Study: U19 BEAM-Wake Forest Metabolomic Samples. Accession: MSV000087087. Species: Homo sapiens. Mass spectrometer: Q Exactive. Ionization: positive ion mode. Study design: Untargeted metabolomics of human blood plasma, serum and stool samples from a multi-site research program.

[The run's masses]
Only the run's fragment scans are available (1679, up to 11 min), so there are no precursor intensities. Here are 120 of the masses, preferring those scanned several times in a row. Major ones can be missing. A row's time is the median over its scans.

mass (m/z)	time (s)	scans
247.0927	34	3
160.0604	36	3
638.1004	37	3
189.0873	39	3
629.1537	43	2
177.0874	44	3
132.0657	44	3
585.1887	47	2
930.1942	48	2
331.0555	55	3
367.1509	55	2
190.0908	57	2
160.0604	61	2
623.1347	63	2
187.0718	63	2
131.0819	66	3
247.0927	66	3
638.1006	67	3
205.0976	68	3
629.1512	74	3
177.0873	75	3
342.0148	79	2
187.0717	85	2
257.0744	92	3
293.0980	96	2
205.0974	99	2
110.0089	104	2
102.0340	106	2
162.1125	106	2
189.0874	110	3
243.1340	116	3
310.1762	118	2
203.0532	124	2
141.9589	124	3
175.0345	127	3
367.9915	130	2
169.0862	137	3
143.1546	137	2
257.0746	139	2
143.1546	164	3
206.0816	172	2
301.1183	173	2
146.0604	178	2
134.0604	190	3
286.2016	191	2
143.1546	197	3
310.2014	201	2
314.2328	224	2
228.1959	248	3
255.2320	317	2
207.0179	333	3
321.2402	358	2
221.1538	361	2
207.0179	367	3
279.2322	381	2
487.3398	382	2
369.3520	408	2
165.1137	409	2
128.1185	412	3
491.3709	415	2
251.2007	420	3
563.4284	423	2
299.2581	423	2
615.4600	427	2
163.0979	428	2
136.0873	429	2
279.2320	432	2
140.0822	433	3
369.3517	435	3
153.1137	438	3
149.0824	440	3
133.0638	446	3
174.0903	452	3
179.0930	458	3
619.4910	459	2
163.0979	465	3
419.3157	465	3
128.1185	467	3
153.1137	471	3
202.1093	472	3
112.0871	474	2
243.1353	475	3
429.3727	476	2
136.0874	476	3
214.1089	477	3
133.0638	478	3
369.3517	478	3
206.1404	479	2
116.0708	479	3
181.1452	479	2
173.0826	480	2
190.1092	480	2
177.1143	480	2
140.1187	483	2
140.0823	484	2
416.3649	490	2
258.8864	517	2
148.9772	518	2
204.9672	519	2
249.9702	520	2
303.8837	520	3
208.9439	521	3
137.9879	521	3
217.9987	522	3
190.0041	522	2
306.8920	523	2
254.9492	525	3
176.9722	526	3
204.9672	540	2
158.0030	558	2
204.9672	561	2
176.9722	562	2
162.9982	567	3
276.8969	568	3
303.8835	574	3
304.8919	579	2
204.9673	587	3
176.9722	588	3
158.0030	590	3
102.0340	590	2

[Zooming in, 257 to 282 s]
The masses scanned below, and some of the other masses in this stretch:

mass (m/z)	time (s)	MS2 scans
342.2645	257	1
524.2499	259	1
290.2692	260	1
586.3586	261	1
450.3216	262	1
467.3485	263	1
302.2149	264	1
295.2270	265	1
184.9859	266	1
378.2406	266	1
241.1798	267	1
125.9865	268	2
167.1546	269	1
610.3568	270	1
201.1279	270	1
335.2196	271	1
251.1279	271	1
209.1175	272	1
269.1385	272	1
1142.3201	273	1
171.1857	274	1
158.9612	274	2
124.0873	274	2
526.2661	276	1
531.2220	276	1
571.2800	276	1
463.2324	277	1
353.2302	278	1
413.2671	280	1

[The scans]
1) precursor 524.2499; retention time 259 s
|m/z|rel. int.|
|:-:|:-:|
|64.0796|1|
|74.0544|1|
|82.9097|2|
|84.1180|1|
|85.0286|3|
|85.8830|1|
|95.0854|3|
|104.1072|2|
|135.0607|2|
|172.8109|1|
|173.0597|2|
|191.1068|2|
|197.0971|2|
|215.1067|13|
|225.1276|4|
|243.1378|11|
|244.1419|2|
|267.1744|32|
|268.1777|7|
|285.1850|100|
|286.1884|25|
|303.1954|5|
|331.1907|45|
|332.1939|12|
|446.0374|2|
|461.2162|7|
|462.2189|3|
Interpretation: Ion C26H38NO10+, likely [M+NH4]+ of C26H34O10; structure open.
Assigned peaks:
  461.2162 C25H33O8+ (CH5NO2 lost)
  331.1907 C20H27O4+ (C6H11NO6 lost)
  303.1954 C19H27O3+
  285.1850 C19H25O2+
  267.1744 C19H23O+
  243.1378 C16H19O2+
  215.1067 C14H15O2+

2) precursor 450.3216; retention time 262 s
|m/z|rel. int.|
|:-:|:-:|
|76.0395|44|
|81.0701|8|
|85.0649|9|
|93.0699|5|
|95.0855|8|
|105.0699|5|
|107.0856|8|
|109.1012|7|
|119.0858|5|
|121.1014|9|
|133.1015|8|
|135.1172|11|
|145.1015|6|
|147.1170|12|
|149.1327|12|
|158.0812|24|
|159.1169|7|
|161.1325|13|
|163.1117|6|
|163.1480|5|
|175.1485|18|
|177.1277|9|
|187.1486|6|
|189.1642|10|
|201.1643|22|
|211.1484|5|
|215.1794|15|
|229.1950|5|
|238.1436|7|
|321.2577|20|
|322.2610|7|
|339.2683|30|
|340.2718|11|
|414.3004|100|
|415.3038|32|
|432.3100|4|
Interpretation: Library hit: Glycoursodeoxycholic acid; C26H43NO5; [M+H]+; CC(CCC(=O)NCC(=O)O)C1CCC2C3C(O)CC4CC(O)CCC4(C)C3CCC12C.
Assigned peaks:
  414.3004 C26H40NO3+ (2 H2O lost)
  339.2683 C24H35O+
  321.2577 C24H33+
  238.1436 C13H20NO3+
  229.1950 C17H25+
  215.1794 C16H23+
  211.1484 C16H19+
  201.1643 C15H21+
  189.1642 C14H21+
  187.1486 C14H19+
  177.1277 C12H17O+
  175.1485 C13H19+
  163.1480 C12H19+
  163.1117 C11H15O+
  161.1325 C12H17+
  159.1169 C12H15+
  158.0812 C7H12NO3+ (*C(C)CCC(=O)NCC(=O)O)
  149.1327 C11H17+
  147.1170 C11H15+
  145.1015 C11H13+
  135.1172 C10H15+
  133.1015 C10H13+
  121.1014 C9H13+
  119.0858 C9H11+
  109.1012 C8H13+
  107.0856 C8H11+
  105.0699 C8H9+
  95.0855 C7H11+
  93.0699 C7H9+
  85.0649 C5H9O+
  81.0701 C6H9+
  76.0395 C2H6NO2+

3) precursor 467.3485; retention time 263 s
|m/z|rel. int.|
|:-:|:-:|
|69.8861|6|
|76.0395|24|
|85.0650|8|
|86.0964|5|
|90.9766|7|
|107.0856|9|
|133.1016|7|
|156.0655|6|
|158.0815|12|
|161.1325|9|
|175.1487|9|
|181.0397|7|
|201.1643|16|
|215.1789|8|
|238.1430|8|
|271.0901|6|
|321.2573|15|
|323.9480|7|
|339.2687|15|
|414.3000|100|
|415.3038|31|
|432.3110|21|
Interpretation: Appears at about the same time as scan 2, and the two masses fit one molecule, C26H43NO5, as [M+H]+ there and [M+NH4]+ here. Likely Glycoursodeoxycholic acid, CC(CCC(=O)NCC(=O)O)C1CCC2C3C(O)CC4CC(O)CCC4(C)C3CCC12C or a close isomer (C26H43NO5, [M+NH4]+). Likely class: Steroids and steroid derivatives.
Assigned peaks:
  432.3110 C26H42NO4+ (H2O + NH3 lost)
  414.3000 C26H40NO3+ (2 H2O + NH3 lost)
  339.2687 C24H35O+
  321.2573 C24H33+
  215.1789 C16H23+
  201.1643 C15H21+
  175.1487 C13H19+
  161.1325 C12H17+
  158.0815 C7H12NO3+
  156.0655 C7H10NO3+
  133.1016 C10H13+
  107.0856 C8H11+
  86.0964 C5H12N+
  85.0650 C5H9O+
  76.0395 C2H6NO2+

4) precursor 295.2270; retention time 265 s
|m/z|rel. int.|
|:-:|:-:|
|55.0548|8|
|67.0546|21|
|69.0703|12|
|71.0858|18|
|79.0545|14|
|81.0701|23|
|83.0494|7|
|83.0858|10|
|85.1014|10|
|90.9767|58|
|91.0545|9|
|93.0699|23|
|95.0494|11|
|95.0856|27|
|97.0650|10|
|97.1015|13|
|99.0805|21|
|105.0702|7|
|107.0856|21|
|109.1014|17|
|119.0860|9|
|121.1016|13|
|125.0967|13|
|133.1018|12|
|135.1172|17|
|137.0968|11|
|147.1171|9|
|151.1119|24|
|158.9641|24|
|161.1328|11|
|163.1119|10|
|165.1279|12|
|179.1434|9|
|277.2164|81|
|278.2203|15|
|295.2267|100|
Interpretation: Ion C18H31O3+, likely [M+H]+ of C18H30O3; structure open.
Assigned peaks:
  295.2267 C18H31O3+ (precursor)
  277.2164 C18H29O2+ (H2O lost)
  179.1434 C12H19O+ (C6H12O2 lost)
  165.1279 C11H17O+ (C7H14O2 lost)
  163.1119 C11H15O+ (C7H16O2 lost)
  161.1328 C12H17+ (C6H14O3 lost)
  151.1119 C10H15O+ (C8H16O2 lost)
  147.1171 C11H15+ (C7H16O3 lost)
  137.0968 C9H13O+ (C9H18O2 lost)
  135.1172 C10H15+ (C8H16O3 lost)
  133.1018 C10H13+ (C8H18O3 lost)
  125.0967 C8H13O+ (C10H18O2 lost)
  121.1016 C9H13+ (C9H18O3 lost)
  119.0860 C9H11+ (C9H20O3 lost)
  109.1014 C8H13+ (C10H18O3 lost)
  107.0856 C8H11+ (C10H20O3 lost)
  105.0702 C8H9+ (C10H22O3 lost)
  99.0805 C6H11O+ (C12H20O2 lost)
  97.1015 C7H13+ (C11H18O3 lost)
  97.0650 C6H9O+ (C12H22O2 lost)
  95.0856 C7H11+
  95.0494 C6H7O+
  93.0699 C7H9+
  91.0545 C7H7+
  85.1014 C6H13+
  83.0858 C6H11+
  83.0494 C5H7O+
  81.0701 C6H9+
  79.0545 C6H7+
  71.0858 C5H11+
  69.0703 C5H9+
  67.0546 C5H7+
  55.0548 C4H7+

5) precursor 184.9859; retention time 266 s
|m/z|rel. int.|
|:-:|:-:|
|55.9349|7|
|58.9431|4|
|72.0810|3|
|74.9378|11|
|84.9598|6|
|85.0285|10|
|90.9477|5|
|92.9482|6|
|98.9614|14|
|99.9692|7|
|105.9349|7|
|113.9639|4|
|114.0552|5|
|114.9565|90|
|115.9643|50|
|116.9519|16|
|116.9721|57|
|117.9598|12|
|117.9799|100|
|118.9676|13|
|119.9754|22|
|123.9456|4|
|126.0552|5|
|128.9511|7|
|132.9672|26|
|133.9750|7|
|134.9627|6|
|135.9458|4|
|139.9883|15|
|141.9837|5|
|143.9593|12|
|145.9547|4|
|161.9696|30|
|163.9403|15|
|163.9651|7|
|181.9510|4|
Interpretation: Reads as inorganic or metal-containing ion.

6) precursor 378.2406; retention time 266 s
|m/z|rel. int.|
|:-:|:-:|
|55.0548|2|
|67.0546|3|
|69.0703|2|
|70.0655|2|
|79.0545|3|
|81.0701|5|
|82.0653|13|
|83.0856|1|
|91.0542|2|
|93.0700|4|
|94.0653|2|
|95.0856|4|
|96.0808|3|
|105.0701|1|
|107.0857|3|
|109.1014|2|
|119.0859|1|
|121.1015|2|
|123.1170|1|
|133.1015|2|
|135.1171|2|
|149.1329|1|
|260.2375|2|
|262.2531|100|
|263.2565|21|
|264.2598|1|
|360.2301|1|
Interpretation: Ion formula C18H37NO5P+; adduct and structure open. Much of the strong signal is not assigned to this ion.

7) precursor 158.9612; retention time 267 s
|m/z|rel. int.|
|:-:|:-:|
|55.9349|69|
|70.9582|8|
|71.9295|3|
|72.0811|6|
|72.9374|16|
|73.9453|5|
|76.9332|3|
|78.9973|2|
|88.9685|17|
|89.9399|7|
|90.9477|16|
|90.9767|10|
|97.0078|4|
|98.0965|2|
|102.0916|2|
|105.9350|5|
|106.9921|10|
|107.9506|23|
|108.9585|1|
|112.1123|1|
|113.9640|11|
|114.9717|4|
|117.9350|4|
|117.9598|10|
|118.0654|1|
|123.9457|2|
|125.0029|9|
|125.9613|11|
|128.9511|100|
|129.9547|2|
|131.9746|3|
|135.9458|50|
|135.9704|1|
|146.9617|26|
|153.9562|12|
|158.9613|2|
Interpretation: Reads as inorganic or metal-containing ion.

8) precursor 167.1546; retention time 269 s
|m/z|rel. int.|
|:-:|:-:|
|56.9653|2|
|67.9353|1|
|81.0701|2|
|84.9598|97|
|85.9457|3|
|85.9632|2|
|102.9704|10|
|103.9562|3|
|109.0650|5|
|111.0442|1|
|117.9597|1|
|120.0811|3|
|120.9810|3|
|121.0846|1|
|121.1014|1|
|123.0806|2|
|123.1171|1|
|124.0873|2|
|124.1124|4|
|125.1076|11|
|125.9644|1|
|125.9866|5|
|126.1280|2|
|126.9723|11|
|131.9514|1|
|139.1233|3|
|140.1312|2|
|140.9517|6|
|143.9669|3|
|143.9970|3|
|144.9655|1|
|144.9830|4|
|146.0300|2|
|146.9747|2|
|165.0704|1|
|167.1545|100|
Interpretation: Tentative composition C10H19N2+. The call may need more than this one scan. Much of the strong signal is not assigned to this ion.

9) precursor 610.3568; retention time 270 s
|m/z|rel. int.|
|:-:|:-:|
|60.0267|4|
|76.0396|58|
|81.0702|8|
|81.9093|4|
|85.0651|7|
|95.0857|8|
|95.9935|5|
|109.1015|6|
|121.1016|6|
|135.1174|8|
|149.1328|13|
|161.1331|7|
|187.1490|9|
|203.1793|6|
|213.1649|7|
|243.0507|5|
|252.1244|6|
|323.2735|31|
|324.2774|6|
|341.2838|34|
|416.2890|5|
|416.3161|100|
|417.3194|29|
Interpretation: [M+H]+ of C32H51NO10; a weak lead is CC(CCC(=O)NCC(=O)O)C1CCC2C3CCC4CC(OC5OC(C(=O)O)C(O)C(O)C5O)CCC4(C)C3CCC12C or something close to it. Likely class: Steroids and steroid derivatives.
Structure candidates for C32H51NO10 [M+H]+, most likely first:
  CC(CCC(=O)NCC(=O)O)C1CCC2C3CCC4CC(OC5OC(C(=O)O)C(O)C(O)C5O)CCC4(C)C3CCC12C: 0.33
  CC(CCC(=O)NCC(=O)O)C1CCC2C3CCC4CC(OC(=O)C(O)C(O)C(O)C(O)C=O)CCC4(C)C3CCC12C (in silico): 0.04
  other: 0.63
Assigned peaks:
  416.3161 C26H42NO3+ (C6H10O7 lost)
  341.2838 C24H37O+
  323.2735 C24H35+
  252.1244 C13H18NO4+
  243.0507 C10H11O7+
  213.1649 C16H21+
  203.1793 C15H23+
  187.1490 C14H19+
  161.1331 C12H17+
  149.1328 C11H17+
  135.1174 C10H15+
  121.1016 C9H13+
  109.1015 C8H13+
  95.0857 C7H11+
  85.0651 C5H9O+
  81.0702 C6H9+
  76.0396 C2H6NO2+

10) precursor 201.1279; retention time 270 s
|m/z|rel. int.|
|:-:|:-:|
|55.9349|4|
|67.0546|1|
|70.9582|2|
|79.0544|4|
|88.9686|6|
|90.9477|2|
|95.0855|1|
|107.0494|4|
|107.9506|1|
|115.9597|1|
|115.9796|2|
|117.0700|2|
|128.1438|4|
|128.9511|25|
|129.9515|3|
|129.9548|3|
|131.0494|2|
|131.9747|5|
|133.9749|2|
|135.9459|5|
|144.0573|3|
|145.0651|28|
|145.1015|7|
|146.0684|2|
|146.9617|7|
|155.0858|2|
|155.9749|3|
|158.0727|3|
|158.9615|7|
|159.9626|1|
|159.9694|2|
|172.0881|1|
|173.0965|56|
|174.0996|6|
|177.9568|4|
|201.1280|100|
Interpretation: Tentative composition C14H17O+. Possibly formed in the source.
Assigned peaks:
  201.1280 C14H17O+ (precursor)
  173.0965 C12H13O+ (C2H4 lost)
  145.1015 C11H13+ (C3H4O lost)
  145.0651 C10H9O+ (C4H8 lost)
  107.0494 C7H7O+ (C7H10 lost)
  79.0544 C6H7+ (C8H10O lost)

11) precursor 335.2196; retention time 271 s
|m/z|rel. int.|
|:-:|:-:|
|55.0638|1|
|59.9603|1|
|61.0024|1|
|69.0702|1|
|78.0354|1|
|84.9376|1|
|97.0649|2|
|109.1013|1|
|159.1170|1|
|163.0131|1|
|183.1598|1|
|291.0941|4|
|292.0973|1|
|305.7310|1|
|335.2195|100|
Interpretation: Tentative composition C18H32NaO4+. A better scan would help confirm this.

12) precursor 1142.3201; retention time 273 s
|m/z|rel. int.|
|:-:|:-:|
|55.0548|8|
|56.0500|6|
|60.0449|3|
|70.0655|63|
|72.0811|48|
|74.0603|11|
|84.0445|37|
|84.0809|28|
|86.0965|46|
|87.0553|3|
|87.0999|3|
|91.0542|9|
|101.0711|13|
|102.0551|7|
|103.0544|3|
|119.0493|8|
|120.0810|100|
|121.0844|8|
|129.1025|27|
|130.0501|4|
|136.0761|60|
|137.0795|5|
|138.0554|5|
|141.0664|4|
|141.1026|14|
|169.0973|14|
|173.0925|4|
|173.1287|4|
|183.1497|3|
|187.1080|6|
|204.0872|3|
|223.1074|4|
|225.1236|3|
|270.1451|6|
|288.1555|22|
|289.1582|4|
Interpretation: Small ions: 169.0973 C8H13N2O2+, 141.1026 C7H13N2O+, 136.0761 C8H10NO+, 129.1025 C6H13N2O+, 120.0810 C8H10N+, 102.0551 C4H8NO2+, 101.0711 C4H9N2O+, 91.0542 C7H7+, 86.0965 C5H12N+, 84.0809 C5H10N+, 84.0445 C4H6NO+, 74.0603 C3H8NO+, 72.0811 C4H10N+, 70.0655 C4H8N+, 56.0500 C3H6N+, 55.0548 C4H7+.

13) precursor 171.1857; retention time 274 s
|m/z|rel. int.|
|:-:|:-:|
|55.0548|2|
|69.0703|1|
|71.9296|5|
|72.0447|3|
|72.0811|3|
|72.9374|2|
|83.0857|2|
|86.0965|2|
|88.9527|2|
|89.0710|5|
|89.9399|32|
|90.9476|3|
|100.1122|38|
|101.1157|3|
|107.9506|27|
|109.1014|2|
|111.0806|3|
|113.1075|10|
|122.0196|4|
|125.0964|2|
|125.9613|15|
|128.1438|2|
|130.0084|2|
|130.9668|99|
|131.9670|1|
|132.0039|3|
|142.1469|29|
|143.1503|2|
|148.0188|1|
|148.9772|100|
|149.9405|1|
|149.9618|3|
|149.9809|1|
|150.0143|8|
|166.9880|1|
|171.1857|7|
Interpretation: Ion formula C10H23N2+; adduct and structure open. A better scan would help confirm this. Much of the strong signal is not assigned to this ion.

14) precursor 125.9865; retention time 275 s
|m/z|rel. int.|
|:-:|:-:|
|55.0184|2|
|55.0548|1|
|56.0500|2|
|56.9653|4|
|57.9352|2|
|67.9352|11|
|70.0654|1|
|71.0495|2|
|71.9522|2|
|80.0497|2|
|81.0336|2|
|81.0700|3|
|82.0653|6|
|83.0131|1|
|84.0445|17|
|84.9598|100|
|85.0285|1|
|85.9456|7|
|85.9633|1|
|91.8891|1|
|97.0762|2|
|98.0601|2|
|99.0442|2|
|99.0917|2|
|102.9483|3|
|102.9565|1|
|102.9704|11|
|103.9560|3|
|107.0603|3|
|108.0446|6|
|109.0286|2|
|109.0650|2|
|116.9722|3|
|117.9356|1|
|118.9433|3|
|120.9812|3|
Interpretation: Reads as calcium adduct ion (CaC3H4NO2+).

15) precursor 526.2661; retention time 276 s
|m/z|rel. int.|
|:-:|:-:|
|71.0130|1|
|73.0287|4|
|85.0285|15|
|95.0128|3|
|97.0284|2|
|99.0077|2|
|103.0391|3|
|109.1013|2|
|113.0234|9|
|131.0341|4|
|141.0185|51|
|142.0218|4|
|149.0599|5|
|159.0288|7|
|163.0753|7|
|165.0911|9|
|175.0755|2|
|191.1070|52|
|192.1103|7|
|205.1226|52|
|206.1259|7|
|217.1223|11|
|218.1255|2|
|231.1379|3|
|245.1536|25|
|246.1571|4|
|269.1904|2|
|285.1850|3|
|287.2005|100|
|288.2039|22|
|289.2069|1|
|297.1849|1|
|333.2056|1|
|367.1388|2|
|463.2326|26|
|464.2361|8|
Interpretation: Ion C26H40NO10+, likely [M+NH4]+ of C26H36O10; structure open.
Assigned peaks:
  463.2326 C25H35O8+ (CH5NO2 lost)
  287.2005 C19H27O2+
  245.1536 C16H21O2+
  217.1223 C14H17O2+
  205.1226 C13H17O2+
  191.1070 C12H15O2+
  165.0911 C10H13O2+
  163.0753 C10H11O2+
  159.0288 C6H7O5+
  149.0599 C9H9O2+
  141.0185 C6H5O4+
  131.0341 C5H7O4+
  113.0234 C5H5O3+
  85.0285 C4H5O2+

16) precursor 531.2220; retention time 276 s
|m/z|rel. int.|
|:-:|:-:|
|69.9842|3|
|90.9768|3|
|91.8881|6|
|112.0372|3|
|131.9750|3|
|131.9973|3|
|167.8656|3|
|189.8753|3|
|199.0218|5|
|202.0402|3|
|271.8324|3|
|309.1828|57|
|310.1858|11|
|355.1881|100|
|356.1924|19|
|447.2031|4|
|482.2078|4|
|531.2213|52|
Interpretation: Appears at about the same time as scan 15, and the two masses fit one molecule, C26H36O10, as [M+NH4]+ there and [M+Na]+ here. So this ion is probably C26H36NaO10+.
Assigned peaks:
  531.2213 C26H36NaO10+ (precursor)
  447.2031 C24H31O8+ (C2H5NaO2 lost)
  355.1881 C20H28NaO4+ (C6H8O6 lost)
  309.1828 C19H26NaO2+
  199.0218 C6H8NaO6+

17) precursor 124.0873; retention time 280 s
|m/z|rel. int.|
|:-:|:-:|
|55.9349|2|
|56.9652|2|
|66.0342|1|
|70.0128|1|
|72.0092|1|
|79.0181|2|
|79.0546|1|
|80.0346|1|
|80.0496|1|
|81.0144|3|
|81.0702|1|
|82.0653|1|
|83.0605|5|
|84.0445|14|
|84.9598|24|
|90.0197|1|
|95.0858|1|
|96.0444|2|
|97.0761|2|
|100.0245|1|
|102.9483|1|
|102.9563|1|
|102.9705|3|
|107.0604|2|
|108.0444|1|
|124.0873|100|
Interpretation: Tentative composition C6H10N3+. The call may need more than this one scan.

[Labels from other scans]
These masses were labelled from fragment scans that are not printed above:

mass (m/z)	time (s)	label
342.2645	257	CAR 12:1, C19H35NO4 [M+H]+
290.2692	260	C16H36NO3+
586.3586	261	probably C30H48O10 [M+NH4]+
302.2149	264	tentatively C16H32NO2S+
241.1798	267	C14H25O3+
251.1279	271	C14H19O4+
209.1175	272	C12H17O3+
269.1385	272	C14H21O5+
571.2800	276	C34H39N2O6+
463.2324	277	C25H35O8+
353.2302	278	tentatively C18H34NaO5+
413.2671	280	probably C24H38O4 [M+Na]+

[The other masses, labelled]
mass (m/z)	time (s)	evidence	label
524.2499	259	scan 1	probably C26H34O10 [M+NH4]+
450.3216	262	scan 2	putatively Glycoursodeoxycholic acid, C26H43NO5 [M+H]+
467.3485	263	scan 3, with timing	probably [M+NH4]+ of the molecule that gives 450.3216 (putatively Glycoursodeoxycholic acid)
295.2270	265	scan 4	probably C18H30O3 [M+H]+
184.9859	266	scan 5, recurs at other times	probably an inorganic or metal-containing ion (perhaps background, or a peak's tail)
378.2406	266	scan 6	probably C18H37NO5P+ (the spectrum may be mixed)
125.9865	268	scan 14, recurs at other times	probably a calcium adduct ion (perhaps background, or a peak's tail)
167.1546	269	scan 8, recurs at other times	tentatively C10H19N2+ (the spectrum may be mixed) (perhaps background, or a peak's tail)
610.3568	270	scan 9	tentatively CC(CCC(=O)NCC(=O)O)C1CCC2C3CCC4CC(OC5OC(C(=O)O)C(O)C(O)C5O)CCC4(C)C3CCC12C or an isomer, C32H51NO10 [M+H]+
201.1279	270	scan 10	tentatively C14H17O+
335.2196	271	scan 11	tentatively C18H32NaO4+
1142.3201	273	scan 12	unassigned
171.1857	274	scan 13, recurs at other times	probably C10H23N2+ (the spectrum may be mixed) (perhaps background, or a peak's tail)
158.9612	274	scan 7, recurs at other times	probably an inorganic or metal-containing ion (perhaps background, or a peak's tail)
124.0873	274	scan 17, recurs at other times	tentatively C6H10N3+ (perhaps background, or a peak's tail)
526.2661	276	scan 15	probably C26H36O10 [M+NH4]+
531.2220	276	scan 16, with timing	probably [M+Na]+ of the molecule that gives 526.2661 (C26H36O10)

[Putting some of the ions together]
- At 262 s, 2 masses probably come from one molecule, putatively Glycoursodeoxycholic acid (C26H43NO5): 450.3216 [M+H]+ and 467.3485 [M+NH4]+.
- At 276 s, 2 masses probably come from one molecule, C26H36O10: 526.2661 [M+NH4]+ and 531.2220 [M+Na]+.